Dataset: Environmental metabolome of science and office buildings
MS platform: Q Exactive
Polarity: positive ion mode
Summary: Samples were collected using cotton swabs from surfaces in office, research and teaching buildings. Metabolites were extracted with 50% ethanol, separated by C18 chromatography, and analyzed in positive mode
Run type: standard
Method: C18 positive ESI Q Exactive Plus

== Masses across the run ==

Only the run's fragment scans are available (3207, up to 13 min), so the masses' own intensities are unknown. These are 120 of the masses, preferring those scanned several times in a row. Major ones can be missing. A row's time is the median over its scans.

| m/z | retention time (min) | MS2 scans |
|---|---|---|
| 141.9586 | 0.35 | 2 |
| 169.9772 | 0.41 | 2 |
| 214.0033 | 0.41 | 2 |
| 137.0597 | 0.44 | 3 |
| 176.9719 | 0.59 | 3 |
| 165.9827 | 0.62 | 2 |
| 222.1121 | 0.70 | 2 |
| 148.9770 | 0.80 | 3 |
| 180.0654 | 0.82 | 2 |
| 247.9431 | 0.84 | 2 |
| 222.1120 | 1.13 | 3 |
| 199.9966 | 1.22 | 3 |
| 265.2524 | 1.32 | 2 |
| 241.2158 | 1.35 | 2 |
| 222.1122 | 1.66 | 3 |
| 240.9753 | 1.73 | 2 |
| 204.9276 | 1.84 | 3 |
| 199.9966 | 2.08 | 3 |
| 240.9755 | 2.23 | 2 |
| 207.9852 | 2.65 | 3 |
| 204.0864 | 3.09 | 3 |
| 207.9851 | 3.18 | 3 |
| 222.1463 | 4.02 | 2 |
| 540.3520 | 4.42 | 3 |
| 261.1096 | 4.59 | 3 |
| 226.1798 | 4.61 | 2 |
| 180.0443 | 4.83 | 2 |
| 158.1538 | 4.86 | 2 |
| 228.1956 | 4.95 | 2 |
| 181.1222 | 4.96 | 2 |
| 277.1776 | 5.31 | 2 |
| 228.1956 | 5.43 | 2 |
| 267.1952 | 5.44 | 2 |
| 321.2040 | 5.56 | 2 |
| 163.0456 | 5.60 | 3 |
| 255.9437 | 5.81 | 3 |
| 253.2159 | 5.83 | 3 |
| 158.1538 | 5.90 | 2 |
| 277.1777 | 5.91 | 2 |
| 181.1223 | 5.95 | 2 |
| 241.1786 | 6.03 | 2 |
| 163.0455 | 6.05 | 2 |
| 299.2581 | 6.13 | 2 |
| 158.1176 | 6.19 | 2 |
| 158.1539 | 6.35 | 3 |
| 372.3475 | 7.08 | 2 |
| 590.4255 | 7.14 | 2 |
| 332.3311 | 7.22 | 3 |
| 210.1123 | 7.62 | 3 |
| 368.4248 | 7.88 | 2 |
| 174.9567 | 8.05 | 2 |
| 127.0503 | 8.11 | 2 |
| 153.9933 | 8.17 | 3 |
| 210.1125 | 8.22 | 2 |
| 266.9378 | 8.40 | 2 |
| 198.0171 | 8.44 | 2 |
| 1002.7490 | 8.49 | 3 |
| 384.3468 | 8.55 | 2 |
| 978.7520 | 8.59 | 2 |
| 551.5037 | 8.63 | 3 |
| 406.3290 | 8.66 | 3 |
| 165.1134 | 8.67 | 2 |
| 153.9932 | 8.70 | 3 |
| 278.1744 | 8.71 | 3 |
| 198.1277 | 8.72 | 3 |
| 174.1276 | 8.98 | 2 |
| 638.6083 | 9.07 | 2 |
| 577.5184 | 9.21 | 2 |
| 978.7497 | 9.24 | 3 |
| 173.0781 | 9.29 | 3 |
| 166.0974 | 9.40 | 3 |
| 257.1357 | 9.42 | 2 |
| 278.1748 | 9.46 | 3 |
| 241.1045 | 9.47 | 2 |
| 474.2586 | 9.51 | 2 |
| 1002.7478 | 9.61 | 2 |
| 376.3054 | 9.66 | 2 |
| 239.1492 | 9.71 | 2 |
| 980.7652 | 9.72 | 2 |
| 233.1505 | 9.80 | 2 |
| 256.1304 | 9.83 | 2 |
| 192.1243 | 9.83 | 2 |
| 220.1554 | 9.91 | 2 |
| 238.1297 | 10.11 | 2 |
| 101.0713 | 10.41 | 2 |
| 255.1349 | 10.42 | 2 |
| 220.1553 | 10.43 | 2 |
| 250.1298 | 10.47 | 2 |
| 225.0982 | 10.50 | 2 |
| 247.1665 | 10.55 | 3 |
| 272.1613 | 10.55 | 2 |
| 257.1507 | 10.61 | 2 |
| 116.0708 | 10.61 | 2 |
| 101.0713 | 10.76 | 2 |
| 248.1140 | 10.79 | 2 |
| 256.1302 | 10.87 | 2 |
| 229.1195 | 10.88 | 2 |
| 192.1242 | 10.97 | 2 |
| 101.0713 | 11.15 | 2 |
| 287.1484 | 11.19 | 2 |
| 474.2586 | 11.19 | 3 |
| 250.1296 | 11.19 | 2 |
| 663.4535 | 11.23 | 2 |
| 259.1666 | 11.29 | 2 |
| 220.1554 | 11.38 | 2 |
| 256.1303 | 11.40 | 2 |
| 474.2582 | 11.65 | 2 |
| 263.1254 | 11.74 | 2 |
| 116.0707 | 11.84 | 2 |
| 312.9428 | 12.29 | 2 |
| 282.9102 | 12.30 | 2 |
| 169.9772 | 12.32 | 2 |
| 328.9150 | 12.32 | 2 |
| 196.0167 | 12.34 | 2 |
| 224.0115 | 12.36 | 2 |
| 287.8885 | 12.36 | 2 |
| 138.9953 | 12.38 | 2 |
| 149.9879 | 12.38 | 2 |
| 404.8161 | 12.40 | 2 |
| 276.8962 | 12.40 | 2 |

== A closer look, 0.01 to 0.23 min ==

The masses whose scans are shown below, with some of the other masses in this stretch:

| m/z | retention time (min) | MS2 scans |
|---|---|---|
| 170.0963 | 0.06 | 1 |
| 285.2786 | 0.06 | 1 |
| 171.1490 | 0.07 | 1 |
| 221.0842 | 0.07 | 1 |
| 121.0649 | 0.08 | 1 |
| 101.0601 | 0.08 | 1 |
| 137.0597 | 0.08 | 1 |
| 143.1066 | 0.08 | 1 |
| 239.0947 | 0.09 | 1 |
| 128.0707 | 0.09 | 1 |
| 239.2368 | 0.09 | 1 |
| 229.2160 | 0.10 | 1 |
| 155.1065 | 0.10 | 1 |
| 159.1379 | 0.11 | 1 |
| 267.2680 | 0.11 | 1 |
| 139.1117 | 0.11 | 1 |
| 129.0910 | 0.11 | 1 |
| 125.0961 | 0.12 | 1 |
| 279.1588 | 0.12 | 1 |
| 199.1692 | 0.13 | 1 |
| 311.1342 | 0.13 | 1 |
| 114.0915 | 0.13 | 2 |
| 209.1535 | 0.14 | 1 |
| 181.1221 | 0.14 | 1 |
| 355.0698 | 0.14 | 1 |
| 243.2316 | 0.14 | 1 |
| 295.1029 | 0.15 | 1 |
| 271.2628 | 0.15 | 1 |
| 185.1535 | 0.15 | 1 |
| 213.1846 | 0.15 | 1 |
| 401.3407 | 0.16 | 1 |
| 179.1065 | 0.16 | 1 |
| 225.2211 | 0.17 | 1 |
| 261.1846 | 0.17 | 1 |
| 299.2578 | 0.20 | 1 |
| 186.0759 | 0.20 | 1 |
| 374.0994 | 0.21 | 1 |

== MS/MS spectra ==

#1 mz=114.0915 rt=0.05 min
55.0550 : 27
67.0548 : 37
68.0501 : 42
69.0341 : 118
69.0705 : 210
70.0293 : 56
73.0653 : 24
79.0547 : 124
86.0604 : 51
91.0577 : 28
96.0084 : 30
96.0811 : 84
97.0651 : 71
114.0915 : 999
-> Composition C6H12NO+; not identified further. Estimated probability 1.00.
Fragment ions:
- m/z 55.0550 C4H7+
- m/z 67.0548 C5H7+
- m/z 68.0501 C4H6N+
- m/z 69.0341 C4H5O+
- m/z 69.0705 C5H9+
- m/z 70.0293 C3H4NO+
- m/z 73.0653 C4H9O+
- m/z 79.0547 C6H7+
- m/z 86.0604 C4H8NO+
- m/z 96.0811 C6H10N+
- m/z 97.0651 C6H9O+
- m/z 114.0915 precursor

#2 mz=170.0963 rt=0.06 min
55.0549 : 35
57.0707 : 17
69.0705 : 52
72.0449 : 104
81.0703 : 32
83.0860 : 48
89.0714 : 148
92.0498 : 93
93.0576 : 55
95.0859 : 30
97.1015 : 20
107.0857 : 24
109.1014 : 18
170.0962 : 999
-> Composition C12H12N+; not identified further.

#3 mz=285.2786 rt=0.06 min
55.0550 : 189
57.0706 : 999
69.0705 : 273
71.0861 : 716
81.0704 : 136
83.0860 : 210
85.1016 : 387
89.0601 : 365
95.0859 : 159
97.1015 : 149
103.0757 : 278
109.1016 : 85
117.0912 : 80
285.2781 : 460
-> Tentatively stearic acid, CCCCCCCCCCCCCCCCCC(=O)O or a related isomer (C18H36O2, [M+H]+). Estimated probability 0.51. Class: Fatty Acyls.
Fragment ions:
- m/z 55.0550 C4H7+
- m/z 57.0706 C4H9+
- m/z 69.0705 C5H9+
- m/z 71.0861 C5H11+
- m/z 81.0704 C6H9+
- m/z 83.0860 C6H11+
- m/z 85.1016 C6H13+
- m/z 95.0859 C7H11+
- m/z 97.1015 C7H13+
- m/z 103.0757 C5H11O2+
- m/z 109.1016 C8H13+
- m/z 117.0912 C6H13O2+
- m/z 285.2781 precursor

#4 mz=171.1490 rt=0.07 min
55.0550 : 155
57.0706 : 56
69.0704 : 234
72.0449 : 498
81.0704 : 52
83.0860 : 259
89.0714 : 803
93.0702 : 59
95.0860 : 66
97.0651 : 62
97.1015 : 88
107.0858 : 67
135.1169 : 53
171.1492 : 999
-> Tentatively 3-Cyclohexyl-1,1-dimethylurea, CN(C)C(=O)NC1CCCCC1 or a related isomer (C9H18N2O, [M+H]+). Estimated probability 0.55.
Chance of each structure for C9H18N2O [M+H]+:
- 44% 3-Cyclohexyl-1,1-dimethylurea, CN(C)C(=O)NC1CCCCC1
- 56% something else
Fragment ions:
- m/z 55.0550 C4H7+
- m/z 57.0706 C4H9+
- m/z 69.0704 C5H9+
- m/z 72.0449 C3H6NO+
- m/z 81.0704 C6H9+
- m/z 83.0860 C6H11+
- m/z 89.0714 C3H9N2O+
- m/z 93.0702 C7H9+
- m/z 95.0860 C7H11+
- m/z 97.0651 C6H9O+
- m/z 97.1015 C7H13+
- m/z 107.0858 C8H11+
- m/z 171.1492 precursor

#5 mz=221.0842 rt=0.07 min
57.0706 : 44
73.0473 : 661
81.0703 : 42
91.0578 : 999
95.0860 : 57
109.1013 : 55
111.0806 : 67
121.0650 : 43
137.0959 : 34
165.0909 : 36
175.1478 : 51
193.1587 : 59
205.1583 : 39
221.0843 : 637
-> Low-mass fragments fit 111.0806 C7H11O+, 109.1013 C8H13+, 95.0860 C7H11+. No formula scored well. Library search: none.

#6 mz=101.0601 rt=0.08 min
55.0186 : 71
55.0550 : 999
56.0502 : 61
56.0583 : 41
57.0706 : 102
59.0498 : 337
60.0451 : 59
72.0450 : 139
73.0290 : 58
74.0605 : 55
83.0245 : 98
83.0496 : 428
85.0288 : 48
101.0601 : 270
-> Likely formula C5H8O2 ([M+H]+, ion C5H9O2+). Estimated probability 0.93. Class: Lactones.
Chance of each structure for C5H8O2 [M+H]+:
- 46% 5-valerolactone, O=C1CCCCO1
- 9% pent-2-enoic acid, CCC=CC(=O)O
- 5% 4-ethyloxetan-2-one, CCC1CC(=O)O1
- 40% something else
Fragment ions:
- m/z 55.0186 C3H3O+
- m/z 55.0550 C4H7+
- m/z 57.0706 C4H9+
- m/z 59.0498 C3H7O+
- m/z 73.0290 C3H5O2+
- m/z 83.0496 C5H7O+
- m/z 85.0288 C4H5O2+
- m/z 101.0601 precursor

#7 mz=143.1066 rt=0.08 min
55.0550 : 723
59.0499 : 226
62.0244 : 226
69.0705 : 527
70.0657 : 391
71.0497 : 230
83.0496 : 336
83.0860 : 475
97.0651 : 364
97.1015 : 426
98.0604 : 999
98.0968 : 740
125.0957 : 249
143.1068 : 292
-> Losses from the precursor: H2O to 125.0957, CH2O2 to 97.1015, C2H6O to 97.0651, C2H4O2 to 83.0860. Low-mass fragments fit 98.0968 C6H12N+, 98.0604 C5H8NO+, 97.1015 C7H13+, 97.0651 C6H9O+, 83.0860 C6H11+, 83.0496 C5H7O+, 71.0497 C4H7O+, 70.0657 C4H8N+, 69.0705 C5H9+. No formula scored well. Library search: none.

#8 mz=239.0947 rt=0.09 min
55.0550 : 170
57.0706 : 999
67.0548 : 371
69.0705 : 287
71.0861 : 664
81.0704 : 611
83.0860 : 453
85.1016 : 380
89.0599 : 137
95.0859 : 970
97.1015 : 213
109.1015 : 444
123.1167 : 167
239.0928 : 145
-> Low-mass fragments fit 123.1167 C9H15+, 109.1015 C8H13+, 97.1015 C7H13+, 95.0859 C7H11+, 89.0599 C4H9O2+, 85.1016 C6H13+, 83.0860 C6H11+, 81.0704 C6H9+, 71.0861 C5H11+, 69.0705 C5H9+, 67.0548 C5H7+. No formula scored well. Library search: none.

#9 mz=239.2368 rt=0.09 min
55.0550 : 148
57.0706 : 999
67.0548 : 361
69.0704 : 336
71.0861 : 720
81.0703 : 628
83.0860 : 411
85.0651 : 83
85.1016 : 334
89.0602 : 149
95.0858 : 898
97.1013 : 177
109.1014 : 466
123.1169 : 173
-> Composition C16H31O+; not identified further. Estimated probability 1.00. Class: Fatty Acyls.
Fragment ions:
- m/z 55.0550 C4H7+
- m/z 57.0706 C4H9+
- m/z 67.0548 C5H7+
- m/z 69.0704 C5H9+
- m/z 71.0861 C5H11+
- m/z 81.0703 C6H9+
- m/z 83.0860 C6H11+
- m/z 85.0651 C5H9O+
- m/z 85.1016 C6H13+
- m/z 95.0858 C7H11+
- m/z 97.1013 C7H13+
- m/z 109.1014 C8H13+
- m/z 123.1169 C9H15+

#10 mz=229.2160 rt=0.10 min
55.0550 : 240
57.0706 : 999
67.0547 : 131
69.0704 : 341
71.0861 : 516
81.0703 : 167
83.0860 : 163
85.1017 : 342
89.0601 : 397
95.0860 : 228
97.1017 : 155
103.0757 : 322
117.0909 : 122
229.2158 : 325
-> Tentatively Myristic acid, CCCCCCCCCCCCCC(=O)O or a related isomer (C14H28O2, [M+H]+). Estimated probability 0.64. Class: Fatty Acyls.
Chance of each structure for C14H28O2 [M+H]+:
- 30% Myristic acid, CCCCCCCCCCCCCC(=O)O
- 70% something else
Fragment ions:
- m/z 55.0550 C4H7+
- m/z 57.0706 C4H9+
- m/z 67.0547 C5H7+
- m/z 69.0704 C5H9+
- m/z 71.0861 C5H11+
- m/z 81.0703 C6H9+
- m/z 83.0860 C6H11+
- m/z 85.1017 C6H13+
- m/z 95.0860 C7H11+
- m/z 97.1017 C7H13+
- m/z 103.0757 C5H11O2+
- m/z 117.0909 C6H13O2+
- m/z 229.2158 precursor

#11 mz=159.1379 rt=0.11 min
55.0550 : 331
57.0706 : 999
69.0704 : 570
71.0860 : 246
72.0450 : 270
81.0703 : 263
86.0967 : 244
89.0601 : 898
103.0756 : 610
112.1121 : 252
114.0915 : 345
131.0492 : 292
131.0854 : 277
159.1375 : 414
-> Losses from the precursor: C4H8 to 103.0756. Low-mass fragments fit 114.0915 C6H12NO+, 112.1121 C7H14N+, 103.0756 C5H11O2+, 89.0601 C4H9O2+, 86.0967 C5H12N+, 71.0860 C5H11+, 69.0704 C5H9+, 57.0706 C4H9+. No formula scored well. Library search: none.

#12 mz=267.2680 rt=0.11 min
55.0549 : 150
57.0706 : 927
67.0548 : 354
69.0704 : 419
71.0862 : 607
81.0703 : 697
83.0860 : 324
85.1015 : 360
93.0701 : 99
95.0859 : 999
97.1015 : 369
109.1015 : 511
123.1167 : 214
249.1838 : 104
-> Comes out with scan 3, and the two masses fit one molecule, C18H36O2, as [M+H]+ there and [M+H-H2O]+ here. So this ion is probably C18H35O+.
Chance of each structure for C18H34O [M+H]+:
- 5% octadec-1-yn-3-ol, C#CC(O)CCCCCCCCCCCCCCC
- 5% octadec-1-en-5-one, C=CCCC(=O)CCCCCCCCCCCCC
- 4% octadec-17-en-6-one, C=CCCCCCCCCCCC(=O)CCCCC
- 86% something else
Fragment ions:
- m/z 55.0549 C4H7+
- m/z 57.0706 C4H9+
- m/z 67.0548 C5H7+
- m/z 69.0704 C5H9+
- m/z 71.0862 C5H11+
- m/z 81.0703 C6H9+
- m/z 83.0860 C6H11+
- m/z 85.1015 C6H13+
- m/z 93.0701 C7H9+
- m/z 95.0859 C7H11+
- m/z 97.1015 C7H13+
- m/z 109.1015 C8H13+
- m/z 123.1167 C9H15+

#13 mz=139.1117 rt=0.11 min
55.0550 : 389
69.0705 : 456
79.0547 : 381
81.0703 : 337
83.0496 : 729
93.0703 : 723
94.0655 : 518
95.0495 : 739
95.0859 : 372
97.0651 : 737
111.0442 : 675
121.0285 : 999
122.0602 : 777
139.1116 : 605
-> Losses from the precursor: C3H6 to 97.0651, C2H6O to 93.0703, C4H8 to 83.0496. Low-mass fragments fit 97.0651 C6H9O+, 95.0859 C7H11+, 95.0495 C6H7O+, 94.0655 C6H8N+, 93.0703 C7H9+, 83.0496 C5H7O+, 81.0703 C6H9+, 79.0547 C6H7+, 69.0705 C5H9+. No formula scored well. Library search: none.

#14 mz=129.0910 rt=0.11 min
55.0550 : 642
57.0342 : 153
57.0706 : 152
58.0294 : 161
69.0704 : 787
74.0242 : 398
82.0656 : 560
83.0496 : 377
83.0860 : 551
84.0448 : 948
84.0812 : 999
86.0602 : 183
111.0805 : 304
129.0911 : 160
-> Losses from the precursor: H2O to 111.0805, CH2O2 to 83.0860, C2H6O to 83.0496, C2H4O2 to 69.0704. Low-mass fragments fit 111.0805 C7H11O+, 86.0602 C4H8NO+, 84.0812 C5H10N+, 84.0448 C4H6NO+, 83.0860 C6H11+, 83.0496 C5H7O+, 82.0656 C5H8N+, 69.0704 C5H9+, 58.0294 C2H4NO+, 57.0342 C3H5O+. No formula scored well. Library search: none.

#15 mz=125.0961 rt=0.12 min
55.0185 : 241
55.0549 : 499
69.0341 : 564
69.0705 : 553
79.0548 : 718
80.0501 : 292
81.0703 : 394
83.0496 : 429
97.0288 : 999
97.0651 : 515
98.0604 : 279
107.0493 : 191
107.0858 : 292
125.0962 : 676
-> Losses from the precursor: C2H4 to 97.0651, C3H6 to 83.0496, C2H6O to 79.0548, C4H8 to 69.0341. Low-mass fragments fit 107.0858 C8H11+, 97.0651 C6H9O+, 83.0496 C5H7O+, 81.0703 C6H9+, 80.0501 C5H6N+, 79.0548 C6H7+, 69.0705 C5H9+, 69.0341 C4H5O+, 55.0549 C4H7+, 55.0185 C3H3O+. No formula scored well. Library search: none.

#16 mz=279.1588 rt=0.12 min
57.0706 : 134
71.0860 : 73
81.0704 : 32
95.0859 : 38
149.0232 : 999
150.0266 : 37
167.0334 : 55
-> Tentatively Dibutyl phthalate, CCCCOC(=O)c1ccccc1C(=O)OCCCC or a related isomer (C16H22O4, [M+H]+). Estimated probability 0.66. Class: Benzene and substituted derivatives.
Fragment ions:
- m/z 57.0706 C4H9+
- m/z 71.0860 C5H11+
- m/z 149.0232 C8H5O3+
- m/z 167.0334 C8H7O4+

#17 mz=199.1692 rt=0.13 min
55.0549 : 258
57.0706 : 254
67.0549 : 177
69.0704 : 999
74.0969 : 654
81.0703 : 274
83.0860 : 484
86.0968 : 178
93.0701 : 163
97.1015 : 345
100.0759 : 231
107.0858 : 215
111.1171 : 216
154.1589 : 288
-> Low-mass fragments fit 154.1589 C10H20N+, 111.1171 C8H15+, 97.1015 C7H13+, 83.0860 C6H11+, 81.0703 C6H9+, 69.0704 C5H9+, 67.0549 C5H7+, 57.0706 C4H9+, 55.0549 C4H7+. No formula scored well. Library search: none.

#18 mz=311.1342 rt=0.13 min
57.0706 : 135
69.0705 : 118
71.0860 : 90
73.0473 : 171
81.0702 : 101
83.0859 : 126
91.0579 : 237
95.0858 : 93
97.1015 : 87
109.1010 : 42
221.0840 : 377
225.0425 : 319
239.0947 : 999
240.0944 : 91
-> Reads as siloxane background ion. Estimated probability 0.95.

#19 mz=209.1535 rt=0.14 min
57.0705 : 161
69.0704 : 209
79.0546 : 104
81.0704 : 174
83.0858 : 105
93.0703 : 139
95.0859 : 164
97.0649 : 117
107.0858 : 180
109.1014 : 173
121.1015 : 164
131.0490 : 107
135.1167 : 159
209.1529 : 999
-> Composition C13H21O2+; not identified further. Estimated probability 1.00.
Fragment ions:
- m/z 57.0705 C4H9+
- m/z 69.0704 C5H9+
- m/z 79.0546 C6H7+
- m/z 81.0704 C6H9+
- m/z 83.0858 C6H11+
- m/z 93.0703 C7H9+
- m/z 95.0859 C7H11+
- m/z 97.0649 C6H9O+
- m/z 107.0858 C8H11+
- m/z 109.1014 C8H13+
- m/z 121.1015 C9H13+
- m/z 135.1167 C10H15+
- m/z 209.1529 precursor

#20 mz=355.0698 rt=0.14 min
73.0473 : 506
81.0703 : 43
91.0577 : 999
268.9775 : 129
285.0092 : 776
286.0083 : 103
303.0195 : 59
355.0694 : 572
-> Reads as siloxane background ion. Estimated probability 0.95.

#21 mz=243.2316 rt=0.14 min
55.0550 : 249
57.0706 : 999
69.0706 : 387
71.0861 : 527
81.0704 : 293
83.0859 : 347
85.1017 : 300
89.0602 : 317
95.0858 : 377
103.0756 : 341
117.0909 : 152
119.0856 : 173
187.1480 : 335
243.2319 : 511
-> Likely formula C15H30O2 ([M+H]+, ion C15H31O2+). Estimated probability 0.97. Class: Fatty Acyls.
Chance of each structure for C15H30O2 [M+H]+:
- 12% Pentadecanoic acid, CCCCCCCCCCCCCCC(=O)O
- 4% Methyl tetradecanoate, CCCCCCCCCCCCCC(=O)OC
- 84% something else
Fragment ions:
- m/z 55.0550 C4H7+
- m/z 57.0706 C4H9+
- m/z 69.0706 C5H9+
- m/z 71.0861 C5H11+
- m/z 81.0704 C6H9+
- m/z 83.0859 C6H11+
- m/z 85.1017 C6H13+
- m/z 95.0858 C7H11+
- m/z 103.0756 C5H11O2+
- m/z 117.0909 C6H13O2+
- m/z 243.2319 precursor

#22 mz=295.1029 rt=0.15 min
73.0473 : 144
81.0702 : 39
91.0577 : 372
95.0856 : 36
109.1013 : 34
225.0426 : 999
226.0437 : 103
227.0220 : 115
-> Reads as siloxane background ion. Estimated probability 0.95.

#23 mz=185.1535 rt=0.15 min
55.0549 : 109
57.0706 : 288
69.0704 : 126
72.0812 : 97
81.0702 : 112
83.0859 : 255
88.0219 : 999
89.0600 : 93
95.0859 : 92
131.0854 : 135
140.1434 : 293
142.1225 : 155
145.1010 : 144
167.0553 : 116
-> Likely formula C11H20O2 ([M+H]+, ion C11H21O2+). Much of the strong signal is not assigned to this ion.

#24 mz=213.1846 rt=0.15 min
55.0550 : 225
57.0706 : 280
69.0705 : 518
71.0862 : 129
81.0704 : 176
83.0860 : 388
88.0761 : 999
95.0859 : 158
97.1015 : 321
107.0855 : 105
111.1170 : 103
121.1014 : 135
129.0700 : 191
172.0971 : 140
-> Composition C13H25O2+; not identified further. Estimated probability 0.99.
Fragment ions:
- m/z 55.0550 C4H7+
- m/z 57.0706 C4H9+
- m/z 69.0705 C5H9+
- m/z 71.0862 C5H11+
- m/z 81.0704 C6H9+
- m/z 83.0860 C6H11+
- m/z 95.0859 C7H11+
- m/z 97.1015 C7H13+
- m/z 107.0855 C8H11+
- m/z 111.1170 C8H15+

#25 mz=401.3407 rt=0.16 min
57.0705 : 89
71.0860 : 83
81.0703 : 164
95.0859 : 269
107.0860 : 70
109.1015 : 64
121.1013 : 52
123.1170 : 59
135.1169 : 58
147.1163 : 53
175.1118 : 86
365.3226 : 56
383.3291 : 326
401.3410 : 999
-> Composition C27H45O2+; not identified further. Estimated probability 1.00. Class: Steroids and steroid derivatives.
Fragment ions:
- m/z 57.0705 C4H9+
- m/z 71.0860 C5H11+
- m/z 81.0703 C6H9+
- m/z 95.0859 C7H11+
- m/z 107.0860 C8H11+
- m/z 109.1015 C8H13+
- m/z 121.1013 C9H13+
- m/z 123.1170 C9H15+
- m/z 135.1169 C10H15+
- m/z 147.1163 C11H15+
- m/z 175.1118 C12H15O+
- m/z 401.3410 precursor

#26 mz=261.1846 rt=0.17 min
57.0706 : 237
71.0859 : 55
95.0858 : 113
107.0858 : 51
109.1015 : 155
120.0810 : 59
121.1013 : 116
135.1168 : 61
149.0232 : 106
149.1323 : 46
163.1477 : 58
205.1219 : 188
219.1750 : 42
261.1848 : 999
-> Losses from the precursor: C2H2O to 219.1750, C4H8 to 205.1219. Low-mass fragments fit 149.1323 C11H17+, 135.1168 C10H15+, 121.1013 C9H13+, 109.1015 C8H13+, 107.0858 C8H11+, 95.0858 C7H11+, 71.0859 C5H11+. No formula scored well. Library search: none.

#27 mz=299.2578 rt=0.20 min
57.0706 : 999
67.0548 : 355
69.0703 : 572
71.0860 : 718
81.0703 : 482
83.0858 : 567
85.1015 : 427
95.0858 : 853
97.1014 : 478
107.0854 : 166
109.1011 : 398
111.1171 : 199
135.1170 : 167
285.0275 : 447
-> Likely the lipid MG 15:0 (C18H36O4, [M+H-H2O]+). Estimated probability 0.78.
Fragment ions:
- m/z 57.0706 C4H9+
- m/z 67.0548 C5H7+
- m/z 69.0703 C5H9+
- m/z 71.0860 C5H11+
- m/z 81.0703 C6H9+
- m/z 83.0858 C6H11+
- m/z 85.1015 C6H13+
- m/z 95.0858 C7H11+
- m/z 97.1014 C7H13+
- m/z 107.0854 C8H11+
- m/z 109.1011 C8H13+
- m/z 111.1171 C8H15+
- m/z 135.1170 C10H15+

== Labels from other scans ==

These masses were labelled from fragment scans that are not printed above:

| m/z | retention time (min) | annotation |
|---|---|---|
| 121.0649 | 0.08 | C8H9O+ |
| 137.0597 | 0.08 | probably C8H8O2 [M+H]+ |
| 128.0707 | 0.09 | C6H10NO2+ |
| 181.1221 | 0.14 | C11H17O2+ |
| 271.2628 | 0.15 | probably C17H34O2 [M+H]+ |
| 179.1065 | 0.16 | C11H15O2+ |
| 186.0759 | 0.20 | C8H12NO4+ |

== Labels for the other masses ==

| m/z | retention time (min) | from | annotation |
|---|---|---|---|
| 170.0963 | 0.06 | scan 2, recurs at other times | probably C12H12N+ (perhaps background, or a peak's tail) |
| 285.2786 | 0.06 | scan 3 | tentatively stearic acid or an isomer, C18H36O2 [M+H]+ |
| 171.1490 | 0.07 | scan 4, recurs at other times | tentatively 3-Cyclohexyl-1,1-dimethylurea or an isomer, C9H18N2O [M+H]+ (perhaps background, or a peak's tail) |
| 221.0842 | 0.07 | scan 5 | not assigned |
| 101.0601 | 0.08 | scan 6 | probably C5H8O2 [M+H]+ |
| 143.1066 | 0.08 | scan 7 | not assigned |
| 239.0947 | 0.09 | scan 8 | not assigned |
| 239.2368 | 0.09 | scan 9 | C16H31O+ |
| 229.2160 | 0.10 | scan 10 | tentatively Myristic acid or an isomer, C14H28O2 [M+H]+ |
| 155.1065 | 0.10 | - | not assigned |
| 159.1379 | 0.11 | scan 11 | not assigned |
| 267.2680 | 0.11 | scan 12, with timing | probably [M+H-H2O]+ of the molecule that gives 285.2786 (tentatively stearic acid or an isomer) |
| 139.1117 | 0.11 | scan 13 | not assigned |
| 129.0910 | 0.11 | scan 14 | not assigned |
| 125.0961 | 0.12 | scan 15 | not assigned |
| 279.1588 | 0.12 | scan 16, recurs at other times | tentatively Dibutyl phthalate or an isomer, C16H22O4 [M+H]+, usually a lab contaminant (perhaps background, or a peak's tail) |
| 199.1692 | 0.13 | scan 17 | not assigned |
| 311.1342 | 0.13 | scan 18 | probably a siloxane background ion |
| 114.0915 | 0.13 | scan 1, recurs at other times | C6H12NO+ (perhaps background, or a peak's tail) |
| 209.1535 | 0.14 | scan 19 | C13H21O2+ |
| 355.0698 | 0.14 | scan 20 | probably a siloxane background ion |
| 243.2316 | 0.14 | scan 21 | probably C15H30O2 [M+H]+ |
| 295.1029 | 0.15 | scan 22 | probably a siloxane background ion |
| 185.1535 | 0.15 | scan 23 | probably C11H20O2 [M+H]+ (the spectrum may be mixed) |
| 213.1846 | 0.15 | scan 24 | C13H25O2+ |
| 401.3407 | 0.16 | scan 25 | C27H45O2+ |
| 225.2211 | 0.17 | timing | probably [M+H-H2O]+ of the molecule that gives 243.2316 (C15H30O2) |
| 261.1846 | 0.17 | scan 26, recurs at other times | not assigned (perhaps background, or a peak's tail) |
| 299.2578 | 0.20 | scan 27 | likely MG 15:0, C18H36O4 [M+H-H2O]+ |
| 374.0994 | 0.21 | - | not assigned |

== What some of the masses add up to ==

- At 0.06 min, 2 masses probably come from one molecule, tentatively stearic acid or an isomer (C18H36O2): 285.2786 [M+H]+ and 267.2680 [M+H-H2O]+.
- At 0.14 min, 2 masses probably come from one molecule, C15H30O2: 243.2316 [M+H]+ and 225.2211 [M+H-H2O]+.